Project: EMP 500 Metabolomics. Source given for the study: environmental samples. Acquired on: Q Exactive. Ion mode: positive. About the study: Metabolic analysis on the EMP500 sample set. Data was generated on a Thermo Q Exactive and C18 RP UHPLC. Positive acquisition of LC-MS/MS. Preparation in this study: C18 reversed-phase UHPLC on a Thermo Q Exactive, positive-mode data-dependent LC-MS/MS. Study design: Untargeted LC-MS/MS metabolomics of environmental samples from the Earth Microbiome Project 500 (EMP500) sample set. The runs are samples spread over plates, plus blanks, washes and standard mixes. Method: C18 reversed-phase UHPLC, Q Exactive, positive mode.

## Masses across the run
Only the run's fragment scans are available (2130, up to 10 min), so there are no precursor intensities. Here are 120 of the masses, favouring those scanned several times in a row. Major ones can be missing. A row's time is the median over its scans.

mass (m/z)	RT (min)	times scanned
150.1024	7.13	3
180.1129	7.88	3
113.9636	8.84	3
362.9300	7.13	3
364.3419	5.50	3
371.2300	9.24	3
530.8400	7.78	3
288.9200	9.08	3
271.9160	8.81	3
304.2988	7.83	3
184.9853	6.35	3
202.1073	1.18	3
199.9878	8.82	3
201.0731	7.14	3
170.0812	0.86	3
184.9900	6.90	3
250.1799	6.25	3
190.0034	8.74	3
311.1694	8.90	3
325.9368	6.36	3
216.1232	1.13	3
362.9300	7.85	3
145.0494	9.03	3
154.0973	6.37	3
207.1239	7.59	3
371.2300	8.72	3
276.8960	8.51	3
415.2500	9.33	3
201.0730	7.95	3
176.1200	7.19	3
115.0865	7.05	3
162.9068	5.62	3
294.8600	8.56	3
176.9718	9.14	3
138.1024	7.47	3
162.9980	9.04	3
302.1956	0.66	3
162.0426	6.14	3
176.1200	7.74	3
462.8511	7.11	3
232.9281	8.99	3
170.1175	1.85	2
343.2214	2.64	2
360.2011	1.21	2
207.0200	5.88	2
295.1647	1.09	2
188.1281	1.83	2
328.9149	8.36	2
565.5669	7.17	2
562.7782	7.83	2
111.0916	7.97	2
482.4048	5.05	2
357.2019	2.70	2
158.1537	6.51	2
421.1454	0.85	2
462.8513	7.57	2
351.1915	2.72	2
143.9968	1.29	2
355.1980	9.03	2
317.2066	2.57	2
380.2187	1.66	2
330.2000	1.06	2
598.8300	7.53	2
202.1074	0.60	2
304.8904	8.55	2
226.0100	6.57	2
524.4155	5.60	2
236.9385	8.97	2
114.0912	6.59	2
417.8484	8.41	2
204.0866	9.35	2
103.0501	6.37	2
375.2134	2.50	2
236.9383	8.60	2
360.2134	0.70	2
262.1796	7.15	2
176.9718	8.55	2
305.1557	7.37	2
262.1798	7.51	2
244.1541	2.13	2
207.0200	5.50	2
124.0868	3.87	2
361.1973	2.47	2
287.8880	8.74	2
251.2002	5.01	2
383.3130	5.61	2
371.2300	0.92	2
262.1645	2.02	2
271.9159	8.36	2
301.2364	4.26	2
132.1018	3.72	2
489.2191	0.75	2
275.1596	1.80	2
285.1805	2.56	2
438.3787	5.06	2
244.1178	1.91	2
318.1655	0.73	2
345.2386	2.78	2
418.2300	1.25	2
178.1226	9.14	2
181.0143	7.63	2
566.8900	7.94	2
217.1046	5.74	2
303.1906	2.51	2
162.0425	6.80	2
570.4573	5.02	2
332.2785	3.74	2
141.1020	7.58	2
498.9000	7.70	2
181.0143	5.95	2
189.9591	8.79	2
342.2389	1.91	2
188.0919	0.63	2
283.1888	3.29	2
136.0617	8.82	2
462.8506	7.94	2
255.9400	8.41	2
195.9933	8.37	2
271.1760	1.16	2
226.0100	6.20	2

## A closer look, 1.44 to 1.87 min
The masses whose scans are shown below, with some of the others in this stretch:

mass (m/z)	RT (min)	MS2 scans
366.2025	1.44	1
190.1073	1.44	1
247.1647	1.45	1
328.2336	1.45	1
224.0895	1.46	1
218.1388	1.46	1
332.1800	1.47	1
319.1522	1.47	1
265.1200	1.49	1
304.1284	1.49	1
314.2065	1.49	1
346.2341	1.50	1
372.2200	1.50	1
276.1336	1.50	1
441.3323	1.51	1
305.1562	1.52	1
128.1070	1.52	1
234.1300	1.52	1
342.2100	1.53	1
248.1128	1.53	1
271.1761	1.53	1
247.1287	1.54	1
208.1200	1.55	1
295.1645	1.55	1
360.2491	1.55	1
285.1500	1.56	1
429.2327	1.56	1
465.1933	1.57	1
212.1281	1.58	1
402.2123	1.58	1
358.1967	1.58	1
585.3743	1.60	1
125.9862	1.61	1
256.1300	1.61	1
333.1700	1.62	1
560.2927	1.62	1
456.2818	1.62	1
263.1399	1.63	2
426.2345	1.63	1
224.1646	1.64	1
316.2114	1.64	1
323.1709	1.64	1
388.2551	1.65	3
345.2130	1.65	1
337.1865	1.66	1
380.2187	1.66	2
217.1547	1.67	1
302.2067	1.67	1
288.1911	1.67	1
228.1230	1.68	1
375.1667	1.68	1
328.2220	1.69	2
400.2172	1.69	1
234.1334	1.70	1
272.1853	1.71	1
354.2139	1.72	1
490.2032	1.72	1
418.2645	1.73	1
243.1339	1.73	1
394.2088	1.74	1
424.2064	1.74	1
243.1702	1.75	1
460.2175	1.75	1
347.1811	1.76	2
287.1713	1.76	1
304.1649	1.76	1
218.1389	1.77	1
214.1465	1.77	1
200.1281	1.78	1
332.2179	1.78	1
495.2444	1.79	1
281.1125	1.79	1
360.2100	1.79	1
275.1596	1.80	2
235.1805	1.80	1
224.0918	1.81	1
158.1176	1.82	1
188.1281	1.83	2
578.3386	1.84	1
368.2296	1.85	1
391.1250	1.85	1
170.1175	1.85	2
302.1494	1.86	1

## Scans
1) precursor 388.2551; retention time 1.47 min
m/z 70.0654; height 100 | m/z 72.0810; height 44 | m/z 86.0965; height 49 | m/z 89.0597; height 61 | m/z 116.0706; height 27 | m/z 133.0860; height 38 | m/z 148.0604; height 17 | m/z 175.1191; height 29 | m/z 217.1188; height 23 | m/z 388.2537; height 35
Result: Ion formula probably C16H38NO9+. This scan alone may not settle the call.
Annotated peaks: 89.0597 C4H9O2+; 133.0860 C6H13O3+; 388.2537 precursor

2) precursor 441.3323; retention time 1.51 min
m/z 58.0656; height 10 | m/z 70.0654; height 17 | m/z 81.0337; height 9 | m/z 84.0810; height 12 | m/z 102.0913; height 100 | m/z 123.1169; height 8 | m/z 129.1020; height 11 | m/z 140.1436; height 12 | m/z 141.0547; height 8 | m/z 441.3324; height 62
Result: Likely formula C24H44N2O5 ([M+H]+, ion C24H45N2O5+). Likely class: Piperidines. This scan alone may not settle the call.
Possible structures for C24H44N2O5 [M+H]+ (probability): CC1(C)CC(OC(=O)CCC(=O)OC2CC(C)(C)N(CCO)C(C)(C)C2)CC(C)(C)N1 (in silico) 0.11; other 0.89
Annotated peaks: 58.0656 C3H8N+; 70.0654 C4H8N+; 81.0337 C5H5O+; 84.0810 C5H10N+; 102.0913 C5H12NO+; 123.1169 C9H15+; 129.1020 C6H13N2O+; 140.1436 C9H18N+; 141.0547 C7H9O3+; 441.3324 precursor

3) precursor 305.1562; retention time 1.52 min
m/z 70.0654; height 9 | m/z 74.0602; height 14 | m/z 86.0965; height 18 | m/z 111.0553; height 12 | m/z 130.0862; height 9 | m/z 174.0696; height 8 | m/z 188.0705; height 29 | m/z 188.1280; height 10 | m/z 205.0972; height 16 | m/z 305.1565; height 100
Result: By mass alone: 86.0965 C5H12N+, 74.0602 C3H8NO+, 70.0654 C4H8N+. Possible markers: 86.0965 (leucine or isoleucine immonium), 70.0654 (proline immonium). No formula scored well. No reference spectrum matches.

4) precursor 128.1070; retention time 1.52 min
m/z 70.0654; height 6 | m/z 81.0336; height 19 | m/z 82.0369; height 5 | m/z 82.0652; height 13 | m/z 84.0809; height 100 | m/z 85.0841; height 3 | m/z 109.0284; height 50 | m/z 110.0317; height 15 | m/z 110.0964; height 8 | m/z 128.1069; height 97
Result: Composition C7H14NO+; not identified further.
Annotated peaks: 70.0654 C4H8N+ loss of C3H6O; 82.0652 C5H8N+ loss of C2H6O; 84.0809 C5H10N+ loss of C2H4O; 110.0964 C7H12N+ loss of H2O; 128.1069 precursor

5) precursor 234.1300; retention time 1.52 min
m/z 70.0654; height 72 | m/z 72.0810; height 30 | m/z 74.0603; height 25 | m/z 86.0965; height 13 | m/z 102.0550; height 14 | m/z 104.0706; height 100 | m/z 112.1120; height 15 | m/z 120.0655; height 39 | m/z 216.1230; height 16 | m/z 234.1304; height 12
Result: By mass alone: 72.0810 C4H10N+, 70.0654 C4H8N+. Possible markers: 70.0654 (proline immonium). No formula scored well. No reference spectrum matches.

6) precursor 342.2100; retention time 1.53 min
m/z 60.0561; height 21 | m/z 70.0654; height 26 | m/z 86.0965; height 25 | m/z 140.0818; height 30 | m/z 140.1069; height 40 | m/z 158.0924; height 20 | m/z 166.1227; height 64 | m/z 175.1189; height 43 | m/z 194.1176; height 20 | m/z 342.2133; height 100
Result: Ion formula probably C14H32NO8+. This scan alone may not settle the call.
Annotated peaks: 166.1227 C10H16NO+; 194.1176 C11H16NO2+; 342.2133 precursor

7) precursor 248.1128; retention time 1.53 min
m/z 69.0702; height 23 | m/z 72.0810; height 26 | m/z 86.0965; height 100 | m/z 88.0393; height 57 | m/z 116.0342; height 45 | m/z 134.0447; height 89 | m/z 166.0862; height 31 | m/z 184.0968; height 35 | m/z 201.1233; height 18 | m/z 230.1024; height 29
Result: Likely formula C10H17NO6 ([M+H]+, ion C10H18NO6+). Likely class: Carboxylic acids and derivatives.
Annotated peaks: 69.0702 C5H9+; 72.0810 C4H10N+; 86.0965 C5H12N+; 88.0393 C3H6NO2+; 116.0342 C4H6NO3+; 134.0447 C4H8NO4+; 166.0862 C9H12NO2+; 184.0968 C9H14NO3+ loss of CH2O2 + H2O; 230.1024 C10H16NO5+ loss of H2O

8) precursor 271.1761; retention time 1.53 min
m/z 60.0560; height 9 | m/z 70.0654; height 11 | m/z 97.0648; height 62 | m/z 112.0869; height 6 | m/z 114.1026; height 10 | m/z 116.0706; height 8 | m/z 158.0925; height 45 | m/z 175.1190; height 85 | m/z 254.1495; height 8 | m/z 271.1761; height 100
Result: Likely formula C12H22N4O3 ([M+H]+, ion C12H23N4O3+). Likely class: Carboxylic acids and derivatives.
Possible structures for C12H22N4O3 [M+H]+ (probability): CCCC=CC(=O)NC(CCCNC(=N)N)C(=O)O (in silico) 0.11; other 0.89
Annotated peaks: 70.0654 C4H8N+; 97.0648 C6H9O+; 112.0869 C5H10N3+; 114.1026 C5H12N3+; 116.0706 C5H10NO2+; 158.0925 C6H12N3O2+; 175.1190 C6H15N4O2+ loss of C6H8O; 254.1495 C12H20N3O3+ loss of NH3; 271.1761 precursor

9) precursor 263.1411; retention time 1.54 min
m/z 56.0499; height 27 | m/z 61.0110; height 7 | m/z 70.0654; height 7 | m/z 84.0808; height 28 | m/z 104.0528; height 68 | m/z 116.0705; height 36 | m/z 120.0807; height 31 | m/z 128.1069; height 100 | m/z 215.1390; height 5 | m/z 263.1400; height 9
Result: [M+H]+ of C11H22N2O3S; a weak lead is Met-Leu, CSCCC(N)C(=O)NC(CC(C)C)C(=O)O or something close to it. Likely class: Carboxylic acids and derivatives.
Annotated peaks: 56.0499 C3H6N+; 61.0110 C2H5S+; 70.0654 C4H8N+; 84.0808 C5H10N+; 104.0528 C4H10NS+; 116.0705 C5H10NO2+; 120.0807 C8H10N+; 128.1069 C7H14NO+; 215.1390 C10H19N2O3+ loss of CH4S; 263.1400 precursor

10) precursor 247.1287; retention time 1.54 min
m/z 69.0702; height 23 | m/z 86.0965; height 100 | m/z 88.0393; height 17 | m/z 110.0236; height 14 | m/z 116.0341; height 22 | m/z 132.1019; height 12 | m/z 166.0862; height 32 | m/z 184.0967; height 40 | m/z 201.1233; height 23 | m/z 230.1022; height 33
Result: Composition C10H19N2O5+; not identified further. Possibly formed in the source.
Annotated peaks: 69.0702 C5H9+; 86.0965 C5H12N+; 88.0393 C3H6NO2+; 110.0236 C5H4NO2+; 116.0341 C4H6NO3+; 132.1019 C6H14NO2+; 166.0862 C9H12NO2+; 184.0967 C9H14NO3+ loss of CH5NO2; 201.1233 C9H17N2O3+ loss of CH2O2; 230.1022 C10H16NO5+ loss of NH3

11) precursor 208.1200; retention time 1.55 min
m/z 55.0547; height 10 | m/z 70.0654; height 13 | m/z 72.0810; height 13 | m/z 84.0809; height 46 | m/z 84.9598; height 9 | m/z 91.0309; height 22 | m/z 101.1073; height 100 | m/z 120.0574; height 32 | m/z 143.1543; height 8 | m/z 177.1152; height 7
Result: By mass alone: 143.1543 C8H19N2+, 101.1073 C5H13N2+, 84.0809 C5H10N+, 72.0810 C4H10N+, 70.0654 C4H8N+, 55.0547 C4H7+. Possible markers: 84.0809 (lysine or pipecolate immonium). No formula scored well. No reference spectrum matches.

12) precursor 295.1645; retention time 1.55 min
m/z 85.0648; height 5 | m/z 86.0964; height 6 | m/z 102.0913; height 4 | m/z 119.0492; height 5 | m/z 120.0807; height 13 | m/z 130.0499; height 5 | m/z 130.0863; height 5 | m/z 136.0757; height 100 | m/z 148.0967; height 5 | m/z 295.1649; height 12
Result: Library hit: H-Tyr-Leu-OH; C15H22N2O4; [M+H]+; CC(C)CC(NC(=O)C(N)Cc1ccc(O)cc1)C(=O)O. Stereochemistry is not determined. Class: Organic acids and derivatives / Carboxylic acids and derivatives.
Annotated peaks: 86.0964 C5H12N+; 119.0492 C8H7O+; 120.0807 C8H10N+; 130.0863 C6H12NO2+; 136.0757 C8H10NO+; 295.1649 precursor

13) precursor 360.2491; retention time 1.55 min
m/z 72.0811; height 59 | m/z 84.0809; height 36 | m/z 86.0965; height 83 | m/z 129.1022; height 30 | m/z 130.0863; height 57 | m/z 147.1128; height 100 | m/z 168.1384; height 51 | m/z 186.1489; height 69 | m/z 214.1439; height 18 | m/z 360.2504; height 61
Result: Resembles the [M+H]+ spectrum of leucylvalyllysine (CC(C)CC(N)C(=O)NC(C(=O)NC(CCCCN)C(=O)O)C(C)C, m/z 359.2653); the precursor differs by +O -HN. Ion C17H34N3O5+, neutral C17H33N3O5. The scaffold is a hypothesis.
Annotated peaks: 72.0811 C4H10N+; 84.0809 C5H10N+; 86.0965 C5H12N+; 129.1022 C6H13N2O+; 130.0863 C6H12NO2+; 147.1128 C6H15N2O2+; 186.1489 C10H20NO2+; 214.1439 C11H20NO3+; 360.2504 precursor

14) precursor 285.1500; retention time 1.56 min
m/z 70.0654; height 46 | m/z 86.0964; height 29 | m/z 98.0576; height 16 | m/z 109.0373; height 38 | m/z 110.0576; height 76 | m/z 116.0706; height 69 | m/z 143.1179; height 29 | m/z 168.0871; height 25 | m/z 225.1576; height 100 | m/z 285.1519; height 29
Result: By mass alone: 70.0654 C4H8N+. Possible markers: 70.0654 (proline immonium). No formula scored well. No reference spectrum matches.

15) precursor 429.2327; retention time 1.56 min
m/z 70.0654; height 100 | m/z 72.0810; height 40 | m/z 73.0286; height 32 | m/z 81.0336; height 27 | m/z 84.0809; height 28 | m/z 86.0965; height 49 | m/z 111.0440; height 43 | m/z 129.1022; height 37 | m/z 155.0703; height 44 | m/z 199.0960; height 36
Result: Likely formula C19H32N4O7 ([M+H]+, ion C19H33N4O7+). This scan alone may not settle the call.
Annotated peaks: 70.0654 C4H8N+; 72.0810 C4H10N+; 73.0286 C3H5O2+; 81.0336 C5H5O+; 84.0809 C5H10N+; 86.0965 C5H12N+; 111.0440 C6H7O2+; 129.1022 C6H13N2O+; 155.0703 C8H11O3+; 199.0960 C10H15O4+

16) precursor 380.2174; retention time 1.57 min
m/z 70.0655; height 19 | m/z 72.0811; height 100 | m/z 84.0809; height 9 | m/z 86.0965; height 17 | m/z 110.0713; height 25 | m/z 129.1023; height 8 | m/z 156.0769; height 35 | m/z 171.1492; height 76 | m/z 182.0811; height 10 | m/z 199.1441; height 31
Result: [M+H]+ of C19H29N3O5; a weak lead is Val-Val-Tyr, CC(C)C(N)C(=O)NC(C(=O)NC(Cc1ccc(O)cc1)C(=O)O)C(C)C or something close to it. Likely class: Polypeptides.
Annotated peaks: 70.0655 C4H8N+; 72.0811 C4H10N+; 84.0809 C5H10N+; 86.0965 C5H12N+; 110.0713 C5H8N3+; 129.1023 C6H13N2O+; 156.0769 C6H10N3O2+; 171.1492 C9H19N2O+; 182.0811 C9H12NO3+; 199.1441 C10H19N2O2+

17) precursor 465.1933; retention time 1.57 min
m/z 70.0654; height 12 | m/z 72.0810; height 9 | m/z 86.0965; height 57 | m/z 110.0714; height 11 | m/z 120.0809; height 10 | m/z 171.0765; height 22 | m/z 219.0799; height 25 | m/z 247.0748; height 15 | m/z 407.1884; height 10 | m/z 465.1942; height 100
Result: By mass alone: 171.0765 C7H11N2O3+, 120.0809 C8H10N+, 86.0965 C5H12N+, 72.0810 C4H10N+, 70.0654 C4H8N+. Possible markers: 120.0809 (phenylalanine immonium), 86.0965 (leucine or isoleucine immonium), 70.0654 (proline immonium). No formula scored well. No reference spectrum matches.

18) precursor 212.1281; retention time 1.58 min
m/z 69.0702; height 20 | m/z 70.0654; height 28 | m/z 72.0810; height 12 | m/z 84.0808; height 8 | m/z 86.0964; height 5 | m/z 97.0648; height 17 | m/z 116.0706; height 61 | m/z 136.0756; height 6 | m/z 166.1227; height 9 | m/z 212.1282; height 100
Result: Composition C11H18NO3+; not identified further. Likely class: Carboxylic acids and derivatives.
Annotated peaks: 69.0702 C5H9+; 70.0654 C4H8N+; 72.0810 C4H10N+; 84.0808 C5H10N+; 86.0964 C5H12N+; 97.0648 C6H9O+; 116.0706 C5H10NO2+ loss of C6H8O; 136.0756 C8H10NO+ loss of C3H8O2; 166.1227 C10H16NO+ loss of CH2O2; 212.1282 precursor

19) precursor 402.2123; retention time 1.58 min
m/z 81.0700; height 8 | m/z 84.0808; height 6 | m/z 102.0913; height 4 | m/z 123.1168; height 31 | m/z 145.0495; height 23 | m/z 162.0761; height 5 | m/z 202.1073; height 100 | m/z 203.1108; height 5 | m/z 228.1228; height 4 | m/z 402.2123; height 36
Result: Likely formula C19H31NO8 ([M+H]+, ion C19H32NO8+). Likely class: Carboxylic acids and derivatives.
Possible structures for C19H31NO8 [M+H]+ (probability): CC1(C)CC(OC(=O)CCC(=O)O)CC(C)(C)N1CCOC(=O)CCC(=O)O (in silico) 0.22; other 0.78
Annotated peaks: 81.0700 C6H9+; 84.0808 C5H10N+; 102.0913 C5H12NO+; 123.1168 C9H15+; 145.0495 C6H9O4+; 162.0761 C6H12NO4+; 202.1073 C9H16NO4+; 402.2123 precursor

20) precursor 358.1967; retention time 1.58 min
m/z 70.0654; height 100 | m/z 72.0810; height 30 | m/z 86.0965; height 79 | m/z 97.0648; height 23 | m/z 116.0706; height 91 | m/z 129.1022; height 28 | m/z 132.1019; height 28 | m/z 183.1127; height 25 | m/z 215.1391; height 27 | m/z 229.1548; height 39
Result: Likely formula C16H27N3O6 ([M+H]+, ion C16H28N3O6+). Likely class: Carboxylic acids and derivatives.
Possible structures for C16H27N3O6 [M+H]+ (probability): Glu-Leu-Pro, CC(C)CC(NC(=O)C(N)CCC(=O)O)C(=O)N1CCCC1C(=O)O 0.14; Glu-Ile-Pro, CCC(C)C(NC(=O)C(N)CCC(=O)O)C(=O)N1CCCC1C(=O)O 0.11; Leu-Glu-Pro, CC(C)CC(N)C(=O)NC(CCC(=O)O)C(=O)N1CCCC1C(=O)O 0.10; Ile-Glu-Pro, CCC(C)C(N)C(=O)NC(CCC(=O)O)C(=O)N1CCCC1C(=O)O 0.06; other 0.59
Annotated peaks: 70.0654 C4H8N+; 72.0810 C4H10N+; 86.0965 C5H12N+; 97.0648 C6H9O+; 116.0706 C5H10NO2+; 129.1022 C6H13N2O+; 132.1019 C6H14NO2+; 183.1127 C9H15N2O2+; 215.1391 C10H19N2O3+; 229.1548 C11H21N2O3+

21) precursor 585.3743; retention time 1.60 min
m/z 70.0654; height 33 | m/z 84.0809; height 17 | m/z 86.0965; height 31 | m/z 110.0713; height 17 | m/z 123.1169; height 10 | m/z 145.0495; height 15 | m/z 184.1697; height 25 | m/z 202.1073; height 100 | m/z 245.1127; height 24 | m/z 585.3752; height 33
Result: Likely formula C30H52N2O9 ([M+H]+, ion C30H53N2O9+).
Possible structures for C30H52N2O9 [M+H]+ (probability): CC1(C)CC(O)CC(C)(C)N1CCOC(=O)CCC(=O)OC1CC(C)(C)N(CCOC(=O)CCC(=O)O)C(C)(C)C1 (in silico) 0.16; other 0.84
Annotated peaks: 70.0654 C4H8N+; 84.0809 C5H10N+; 86.0965 C5H12N+; 123.1169 C9H15+; 145.0495 C6H9O4+; 184.1697 C11H22NO+; 202.1073 C9H16NO4+; 245.1127 C10H17N2O5+; 585.3752 precursor

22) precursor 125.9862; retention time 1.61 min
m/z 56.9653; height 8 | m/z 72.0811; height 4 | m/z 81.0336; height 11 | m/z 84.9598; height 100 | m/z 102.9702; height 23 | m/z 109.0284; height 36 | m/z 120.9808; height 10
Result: Likely inorganic or metal-containing ion.

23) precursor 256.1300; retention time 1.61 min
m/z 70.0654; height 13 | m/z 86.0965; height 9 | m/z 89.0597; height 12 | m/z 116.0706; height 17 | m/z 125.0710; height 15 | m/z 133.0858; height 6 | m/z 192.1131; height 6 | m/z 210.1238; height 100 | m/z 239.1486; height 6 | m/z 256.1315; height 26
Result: Ion formula probably C14H19NNaO2+. This ion alone may not settle the call.

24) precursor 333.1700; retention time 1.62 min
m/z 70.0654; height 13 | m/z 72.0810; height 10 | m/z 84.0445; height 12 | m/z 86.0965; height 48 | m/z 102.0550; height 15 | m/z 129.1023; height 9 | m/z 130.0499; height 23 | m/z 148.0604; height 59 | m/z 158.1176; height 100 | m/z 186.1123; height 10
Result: By mass alone: 158.1176 C8H16NO2+, 130.0499 C5H8NO3+, 102.0550 C4H8NO2+, 86.0965 C5H12N+, 84.0445 C4H6NO+, 72.0810 C4H10N+, 70.0654 C4H8N+. Possible markers: 86.0965 (leucine or isoleucine immonium). No formula scored well. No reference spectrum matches.

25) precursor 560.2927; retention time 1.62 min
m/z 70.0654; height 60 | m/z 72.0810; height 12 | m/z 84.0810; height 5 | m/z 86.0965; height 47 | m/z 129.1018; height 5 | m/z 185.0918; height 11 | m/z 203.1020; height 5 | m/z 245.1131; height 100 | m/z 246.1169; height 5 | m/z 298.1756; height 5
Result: Composition C24H42N5O10+; not identified further. Likely class: Polypeptides.
Annotated peaks: 70.0654 C4H8N+; 72.0810 C4H10N+; 84.0810 C5H10N+; 86.0965 C5H12N+; 129.1018 C6H13N2O+; 185.0918 C8H13N2O3+; 203.1020 C8H15N2O4+; 245.1131 C10H17N2O5+; 298.1756 C14H24N3O4+

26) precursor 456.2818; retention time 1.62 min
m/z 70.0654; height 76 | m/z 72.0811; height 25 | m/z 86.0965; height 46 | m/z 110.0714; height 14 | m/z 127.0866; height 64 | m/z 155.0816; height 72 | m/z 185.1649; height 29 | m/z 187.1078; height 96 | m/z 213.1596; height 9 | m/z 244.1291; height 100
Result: Likely formula C21H37N5O6 ([M+H]+, ion C21H38N5O6+). Likely class: Polypeptides.
Annotated peaks: 70.0654 C4H8N+; 72.0811 C4H10N+; 86.0965 C5H12N+; 110.0714 C5H8N3+; 127.0866 C6H11N2O+; 155.0816 C7H11N2O2+; 185.1649 C10H21N2O+; 187.1078 C8H15N2O3+; 213.1596 C11H21N2O2+; 244.1291 C10H18N3O4+

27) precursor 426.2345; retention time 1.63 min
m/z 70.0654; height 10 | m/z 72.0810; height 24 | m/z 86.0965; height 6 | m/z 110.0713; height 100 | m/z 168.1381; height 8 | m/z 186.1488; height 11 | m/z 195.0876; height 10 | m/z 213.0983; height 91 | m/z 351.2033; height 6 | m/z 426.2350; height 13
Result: Likely formula C19H31N5O6 ([M+H]+, ion C19H32N5O6+). Likely class: Polypeptides.
Possible structures for C19H31N5O6 [M+H]+ (probability): CCCC(O)CC(=O)NC(C(=O)NC(Cc1cnc[nH]1)C(=O)NCC(=O)O)C(C)C (in silico) 0.18; other 0.82
Annotated peaks: 70.0654 C4H8N+; 72.0810 C4H10N+; 86.0965 C5H12N+; 110.0713 C5H8N3+; 168.1381 C10H18NO+; 186.1488 C10H20NO2+; 195.0876 C8H11N4O2+; 213.0983 C8H13N4O3+; 351.2033 C17H27N4O4+ loss of C2H5NO2; 426.2350 precursor

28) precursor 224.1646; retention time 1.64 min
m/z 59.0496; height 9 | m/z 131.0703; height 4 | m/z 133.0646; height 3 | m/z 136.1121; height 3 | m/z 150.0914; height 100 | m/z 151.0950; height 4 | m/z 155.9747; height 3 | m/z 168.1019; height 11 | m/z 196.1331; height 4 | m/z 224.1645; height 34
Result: Composition C13H22NO2+; not identified further.
Annotated peaks: 59.0496 C3H7O+; 150.0914 C9H12NO+ loss of C4H10O; 168.1019 C9H14NO2+ loss of C4H8; 224.1645 precursor

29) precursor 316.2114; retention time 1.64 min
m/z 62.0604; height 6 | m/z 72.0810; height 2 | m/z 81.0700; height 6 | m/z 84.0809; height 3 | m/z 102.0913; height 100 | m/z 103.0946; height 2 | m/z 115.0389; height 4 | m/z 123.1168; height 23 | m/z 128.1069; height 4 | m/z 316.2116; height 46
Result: Likely formula C16H29NO5 ([M+H]+, ion C16H30NO5+). Likely class: Fatty Acyls.
Possible structures for C16H29NO5 [M+H]+ (probability): COC(=O)CCC(=O)OCCN1C(C)(C)CC(O)CC1(C)C 0.11; CC1(C)CC(OC(=O)CCCC(=O)O)CC(C)(C)N1CCO (in silico) 0.03; COC(=O)CCC(=O)OC1CC(C)(C)N(CCO)C(C)(C)C1 (in silico) 0.03; other 0.83
Annotated peaks: 62.0604 C2H8NO+; 81.0700 C6H9+; 102.0913 C5H12NO+; 115.0389 C5H7O3+; 123.1168 C9H15+; 316.2116 precursor

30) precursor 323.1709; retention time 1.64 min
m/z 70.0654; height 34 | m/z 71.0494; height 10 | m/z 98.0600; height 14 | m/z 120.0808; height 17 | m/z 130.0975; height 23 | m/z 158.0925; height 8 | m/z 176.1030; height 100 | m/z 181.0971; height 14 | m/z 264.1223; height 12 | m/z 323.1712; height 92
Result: Likely formula C15H22N4O4 ([M+H]+, ion C15H23N4O4+). Likely class: Carboxylic acids and derivatives. This scan alone may not settle the call.
Annotated peaks: 70.0654 C4H8N+; 71.0494 C4H7O+; 98.0600 C5H8NO+; 120.0808 C8H10N+; 130.0975 C5H12N3O+; 158.0925 C6H12N3O2+; 176.1030 C6H14N3O3+; 181.0971 C9H13N2O2+; 264.1223 C14H18NO4+ loss of CH5N3; 323.1712 precursor

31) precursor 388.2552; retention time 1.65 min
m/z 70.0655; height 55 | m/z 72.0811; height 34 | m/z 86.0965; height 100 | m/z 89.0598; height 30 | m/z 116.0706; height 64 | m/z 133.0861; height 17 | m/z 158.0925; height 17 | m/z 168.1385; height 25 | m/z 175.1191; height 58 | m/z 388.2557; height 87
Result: Likely formula C17H33N5O5 ([M+H]+, ion C17H34N5O5+).
Annotated peaks: 70.0655 C4H8N+; 72.0811 C4H10N+; 86.0965 C5H12N+; 116.0706 C5H10NO2+; 158.0925 C6H12N3O2+; 168.1385 C10H18NO+; 175.1191 C6H15N4O2+; 388.2557 precursor

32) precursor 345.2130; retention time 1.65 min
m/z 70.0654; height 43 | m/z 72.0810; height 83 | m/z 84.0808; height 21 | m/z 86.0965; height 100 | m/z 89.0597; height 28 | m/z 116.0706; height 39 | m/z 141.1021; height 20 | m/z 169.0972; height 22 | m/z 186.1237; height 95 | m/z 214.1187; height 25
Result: Likely formula C15H28N4O5 ([M+H]+, ion C15H29N4O5+).
Annotated peaks: 70.0654 C4H8N+; 72.0810 C4H10N+; 84.0808 C5H10N+; 86.0965 C5H12N+; 89.0597 C4H9O2+; 116.0706 C5H10NO2+; 141.1021 C7H13N2O+; 169.0972 C8H13N2O2+; 186.1237 C8H16N3O2+; 214.1187 C9H16N3O3+

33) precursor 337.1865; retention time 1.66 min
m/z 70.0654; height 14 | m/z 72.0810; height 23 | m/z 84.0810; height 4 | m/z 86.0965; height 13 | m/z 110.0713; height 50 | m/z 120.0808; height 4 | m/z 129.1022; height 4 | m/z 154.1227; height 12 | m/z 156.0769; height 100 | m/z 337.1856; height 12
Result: Likely formula C16H24N4O4 ([M+H]+, ion C16H25N4O4+). Likely class: Carboxylic acids and derivatives.
Annotated peaks: 70.0654 C4H8N+; 72.0810 C4H10N+; 86.0965 C5H12N+; 110.0713 C5H8N3+; 120.0808 C8H10N+; 154.1227 C9H16NO+; 156.0769 C6H10N3O2+; 337.1856 precursor

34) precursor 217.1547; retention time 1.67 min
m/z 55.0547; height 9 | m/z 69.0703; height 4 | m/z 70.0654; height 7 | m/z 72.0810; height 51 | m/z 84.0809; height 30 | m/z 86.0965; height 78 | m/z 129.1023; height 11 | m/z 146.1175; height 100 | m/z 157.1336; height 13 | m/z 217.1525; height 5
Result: Likely formula C10H20N2O3 ([M+H]+, ion C10H21N2O3+). Likely class: Carboxylic acids and derivatives.
Annotated peaks: 55.0547 C4H7+; 70.0654 C4H8N+; 72.0810 C4H10N+; 84.0809 C5H10N+; 86.0965 C5H12N+; 129.1023 C6H13N2O+ loss of C4H8O2; 146.1175 C7H16NO2+ loss of C3H5NO; 157.1336 C8H17N2O+ loss of C2H4O2; 217.1525 precursor

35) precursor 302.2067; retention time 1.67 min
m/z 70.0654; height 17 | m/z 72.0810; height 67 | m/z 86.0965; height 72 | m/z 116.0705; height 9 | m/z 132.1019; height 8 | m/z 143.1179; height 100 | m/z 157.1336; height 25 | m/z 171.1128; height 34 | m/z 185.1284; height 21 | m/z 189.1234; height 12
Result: Likely formula C14H27N3O4 ([M+H]+, ion C14H28N3O4+).
Possible structures for C14H27N3O4 [M+H]+ (probability): Ala-Val-Ile, CCC(C)C(NC(=O)C(NC(=O)C(C)N)C(C)C)C(=O)O 0.18; Ala-Val-Leu, CC(C)CC(NC(=O)C(NC(=O)C(C)N)C(C)C)C(=O)O 0.12; other 0.70
Annotated peaks: 70.0654 C4H8N+; 72.0810 C4H10N+; 86.0965 C5H12N+; 116.0705 C5H10NO2+; 132.1019 C6H14NO2+; 143.1179 C7H15N2O+; 157.1336 C8H17N2O+; 171.1128 C8H15N2O2+; 185.1284 C9H17N2O2+; 189.1234 C8H17N2O3+

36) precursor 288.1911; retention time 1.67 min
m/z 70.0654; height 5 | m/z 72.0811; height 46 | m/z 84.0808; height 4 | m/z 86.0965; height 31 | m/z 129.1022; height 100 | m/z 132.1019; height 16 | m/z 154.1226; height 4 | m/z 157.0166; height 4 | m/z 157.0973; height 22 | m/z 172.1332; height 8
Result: Likely formula C13H25N3O4 ([M+H]+, ion C13H26N3O4+). Likely class: Carboxylic acids and derivatives.
Possible structures for C13H25N3O4 [M+H]+ (probability): Gly-Val-Leu, CC(C)CC(NC(=O)C(NC(=O)CN)C(C)C)C(=O)O 0.32; Gly-Val-Ile, CCC(C)C(NC(=O)C(NC(=O)CN)C(C)C)C(=O)O 0.07; other 0.61
Annotated peaks: 70.0654 C4H8N+; 72.0811 C4H10N+; 84.0808 C5H10N+; 86.0965 C5H12N+; 129.1022 C6H13N2O+; 132.1019 C6H14NO2+; 157.0973 C7H13N2O2+; 172.1332 C9H18NO2+

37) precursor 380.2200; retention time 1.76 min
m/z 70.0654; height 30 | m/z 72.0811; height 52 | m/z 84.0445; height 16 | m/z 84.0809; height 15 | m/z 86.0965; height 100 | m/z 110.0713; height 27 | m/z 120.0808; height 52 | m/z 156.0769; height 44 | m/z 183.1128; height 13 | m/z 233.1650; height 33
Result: Likely formula C19H29N3O5 ([M+H]+, ion C19H30N3O5+).
Possible structures for C19H29N3O5 [M+H]+ (probability): Ile-Phe-Thr, CCC(C)C(N)C(=O)NC(Cc1ccccc1)C(=O)NC(C(=O)O)C(C)O 0.11; Leu-Phe-Thr, CC(C)CC(N)C(=O)NC(Cc1ccccc1)C(=O)NC(C(=O)O)C(C)O 0.10; other 0.79
Annotated peaks: 70.0654 C4H8N+; 72.0811 C4H10N+; 84.0445 C4H6NO+; 84.0809 C5H10N+; 86.0965 C5H12N+; 110.0713 C5H8N3+; 120.0808 C8H10N+; 156.0769 C6H10N3O2+; 183.1128 C9H15N2O2+; 233.1650 C14H21N2O+

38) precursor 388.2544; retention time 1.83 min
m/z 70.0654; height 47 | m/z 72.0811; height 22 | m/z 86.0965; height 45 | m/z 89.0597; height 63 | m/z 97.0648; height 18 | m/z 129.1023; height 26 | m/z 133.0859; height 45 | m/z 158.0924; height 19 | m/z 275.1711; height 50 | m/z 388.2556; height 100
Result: Composition C16H38NO9+; not identified further. Likely class: Organooxygen compounds. This scan alone may not settle the call.
Annotated peaks: 89.0597 C4H9O2+; 97.0648 C6H9O+; 133.0859 C6H13O3+; 388.2556 precursor

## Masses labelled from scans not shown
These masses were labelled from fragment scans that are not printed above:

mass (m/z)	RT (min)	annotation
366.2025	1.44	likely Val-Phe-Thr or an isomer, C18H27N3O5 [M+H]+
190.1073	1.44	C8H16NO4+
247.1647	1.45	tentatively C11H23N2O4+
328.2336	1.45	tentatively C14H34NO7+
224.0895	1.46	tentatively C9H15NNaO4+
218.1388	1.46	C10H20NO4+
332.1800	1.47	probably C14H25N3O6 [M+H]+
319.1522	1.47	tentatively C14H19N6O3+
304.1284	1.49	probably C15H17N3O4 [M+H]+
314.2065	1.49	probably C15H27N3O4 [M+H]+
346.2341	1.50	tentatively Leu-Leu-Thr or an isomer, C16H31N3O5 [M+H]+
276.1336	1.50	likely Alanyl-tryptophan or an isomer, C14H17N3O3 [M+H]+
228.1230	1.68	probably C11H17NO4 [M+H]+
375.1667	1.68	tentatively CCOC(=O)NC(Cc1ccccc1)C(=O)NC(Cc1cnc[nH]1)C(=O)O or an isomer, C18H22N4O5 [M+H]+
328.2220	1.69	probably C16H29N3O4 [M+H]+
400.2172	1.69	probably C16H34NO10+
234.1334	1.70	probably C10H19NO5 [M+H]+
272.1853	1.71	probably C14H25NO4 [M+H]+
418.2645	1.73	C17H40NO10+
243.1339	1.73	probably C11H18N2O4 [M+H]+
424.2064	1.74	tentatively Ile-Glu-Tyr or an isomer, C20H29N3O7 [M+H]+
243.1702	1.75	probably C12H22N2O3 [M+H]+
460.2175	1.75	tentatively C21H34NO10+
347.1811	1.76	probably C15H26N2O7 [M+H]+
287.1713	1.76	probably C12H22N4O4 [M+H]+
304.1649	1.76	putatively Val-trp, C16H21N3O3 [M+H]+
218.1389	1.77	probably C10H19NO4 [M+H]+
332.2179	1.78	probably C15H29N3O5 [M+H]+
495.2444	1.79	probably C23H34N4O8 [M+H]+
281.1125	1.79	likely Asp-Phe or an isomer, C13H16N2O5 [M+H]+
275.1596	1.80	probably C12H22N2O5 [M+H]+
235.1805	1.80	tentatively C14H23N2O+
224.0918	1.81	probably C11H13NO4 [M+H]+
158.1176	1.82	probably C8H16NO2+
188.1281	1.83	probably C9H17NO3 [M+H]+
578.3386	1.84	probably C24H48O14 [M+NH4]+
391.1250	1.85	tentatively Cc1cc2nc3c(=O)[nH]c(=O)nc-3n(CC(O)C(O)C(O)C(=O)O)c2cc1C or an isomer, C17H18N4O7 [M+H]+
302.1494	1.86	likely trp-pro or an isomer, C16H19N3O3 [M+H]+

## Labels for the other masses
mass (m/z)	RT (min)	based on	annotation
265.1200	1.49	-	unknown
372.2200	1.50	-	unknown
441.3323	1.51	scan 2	probably C24H44N2O5 [M+H]+
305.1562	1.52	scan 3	unknown
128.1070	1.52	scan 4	C7H14NO+
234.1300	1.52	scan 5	unknown
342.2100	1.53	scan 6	tentatively C14H32NO8+
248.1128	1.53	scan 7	probably C10H17NO6 [M+H]+
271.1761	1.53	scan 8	probably C12H22N4O3 [M+H]+
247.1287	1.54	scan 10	C10H19N2O5+
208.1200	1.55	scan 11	unknown
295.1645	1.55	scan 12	putatively H-Tyr-Leu-OH or an isomer, C15H22N2O4 [M+H]+
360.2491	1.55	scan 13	probably C17H33N3O5 [M+H]+
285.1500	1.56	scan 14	unknown
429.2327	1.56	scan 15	probably C19H32N4O7 [M+H]+
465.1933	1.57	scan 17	unknown
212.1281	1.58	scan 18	C11H18NO3+
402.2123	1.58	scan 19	probably C19H31NO8 [M+H]+
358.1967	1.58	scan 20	probably C16H27N3O6 [M+H]+
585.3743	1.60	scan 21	probably C30H52N2O9 [M+H]+
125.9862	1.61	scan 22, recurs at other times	probably an inorganic or metal-containing ion (perhaps background, or a peak's tail)
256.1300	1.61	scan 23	tentatively C14H19NNaO2+
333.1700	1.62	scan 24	unknown
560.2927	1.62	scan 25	C24H42N5O10+
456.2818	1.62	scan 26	probably C21H37N5O6 [M+H]+
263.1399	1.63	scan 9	tentatively Met-Leu or an isomer, C11H22N2O3S [M+H]+
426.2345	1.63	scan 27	probably C19H31N5O6 [M+H]+
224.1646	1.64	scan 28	C13H22NO2+
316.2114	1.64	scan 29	probably C16H29NO5 [M+H]+
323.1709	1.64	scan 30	probably C15H22N4O4 [M+H]+
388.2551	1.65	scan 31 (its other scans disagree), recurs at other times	probably C17H33N5O5 [M+H]+ (perhaps background, or a peak's tail)
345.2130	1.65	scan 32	probably C15H28N4O5 [M+H]+
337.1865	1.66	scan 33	probably C16H24N4O4 [M+H]+
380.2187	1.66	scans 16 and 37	tentatively Val-Val-Tyr or an isomer, C19H29N3O5 [M+H]+
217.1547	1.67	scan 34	probably C10H20N2O3 [M+H]+
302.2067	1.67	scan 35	probably C14H27N3O4 [M+H]+
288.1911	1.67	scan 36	probably C13H25N3O4 [M+H]+
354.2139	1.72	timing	probably [M+NH4]+ of the molecule that gives 337.1865 (C16H24N4O4)
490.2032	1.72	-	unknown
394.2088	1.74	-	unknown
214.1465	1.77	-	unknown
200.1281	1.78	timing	probably [M+H-H2O]+ of the molecule that gives 218.1389 (C10H19NO4)
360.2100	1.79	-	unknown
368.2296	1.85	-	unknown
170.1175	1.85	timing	probably [M+H-H2O]+ of the molecule that gives 188.1281 (C9H17NO3)

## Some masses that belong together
- At 1.66 min, 2 masses probably come from one molecule, C16H24N4O4: 337.1865 [M+H]+ and 354.2139 [M+NH4]+.
- At 1.77 min, 2 masses probably come from one molecule, C10H19NO4: 218.1389 [M+H]+ and 200.1281 [M+H-H2O]+.
- At 1.83 min, 2 masses probably come from one molecule, C9H17NO3: 188.1281 [M+H]+ and 170.1175 [M+H-H2O]+.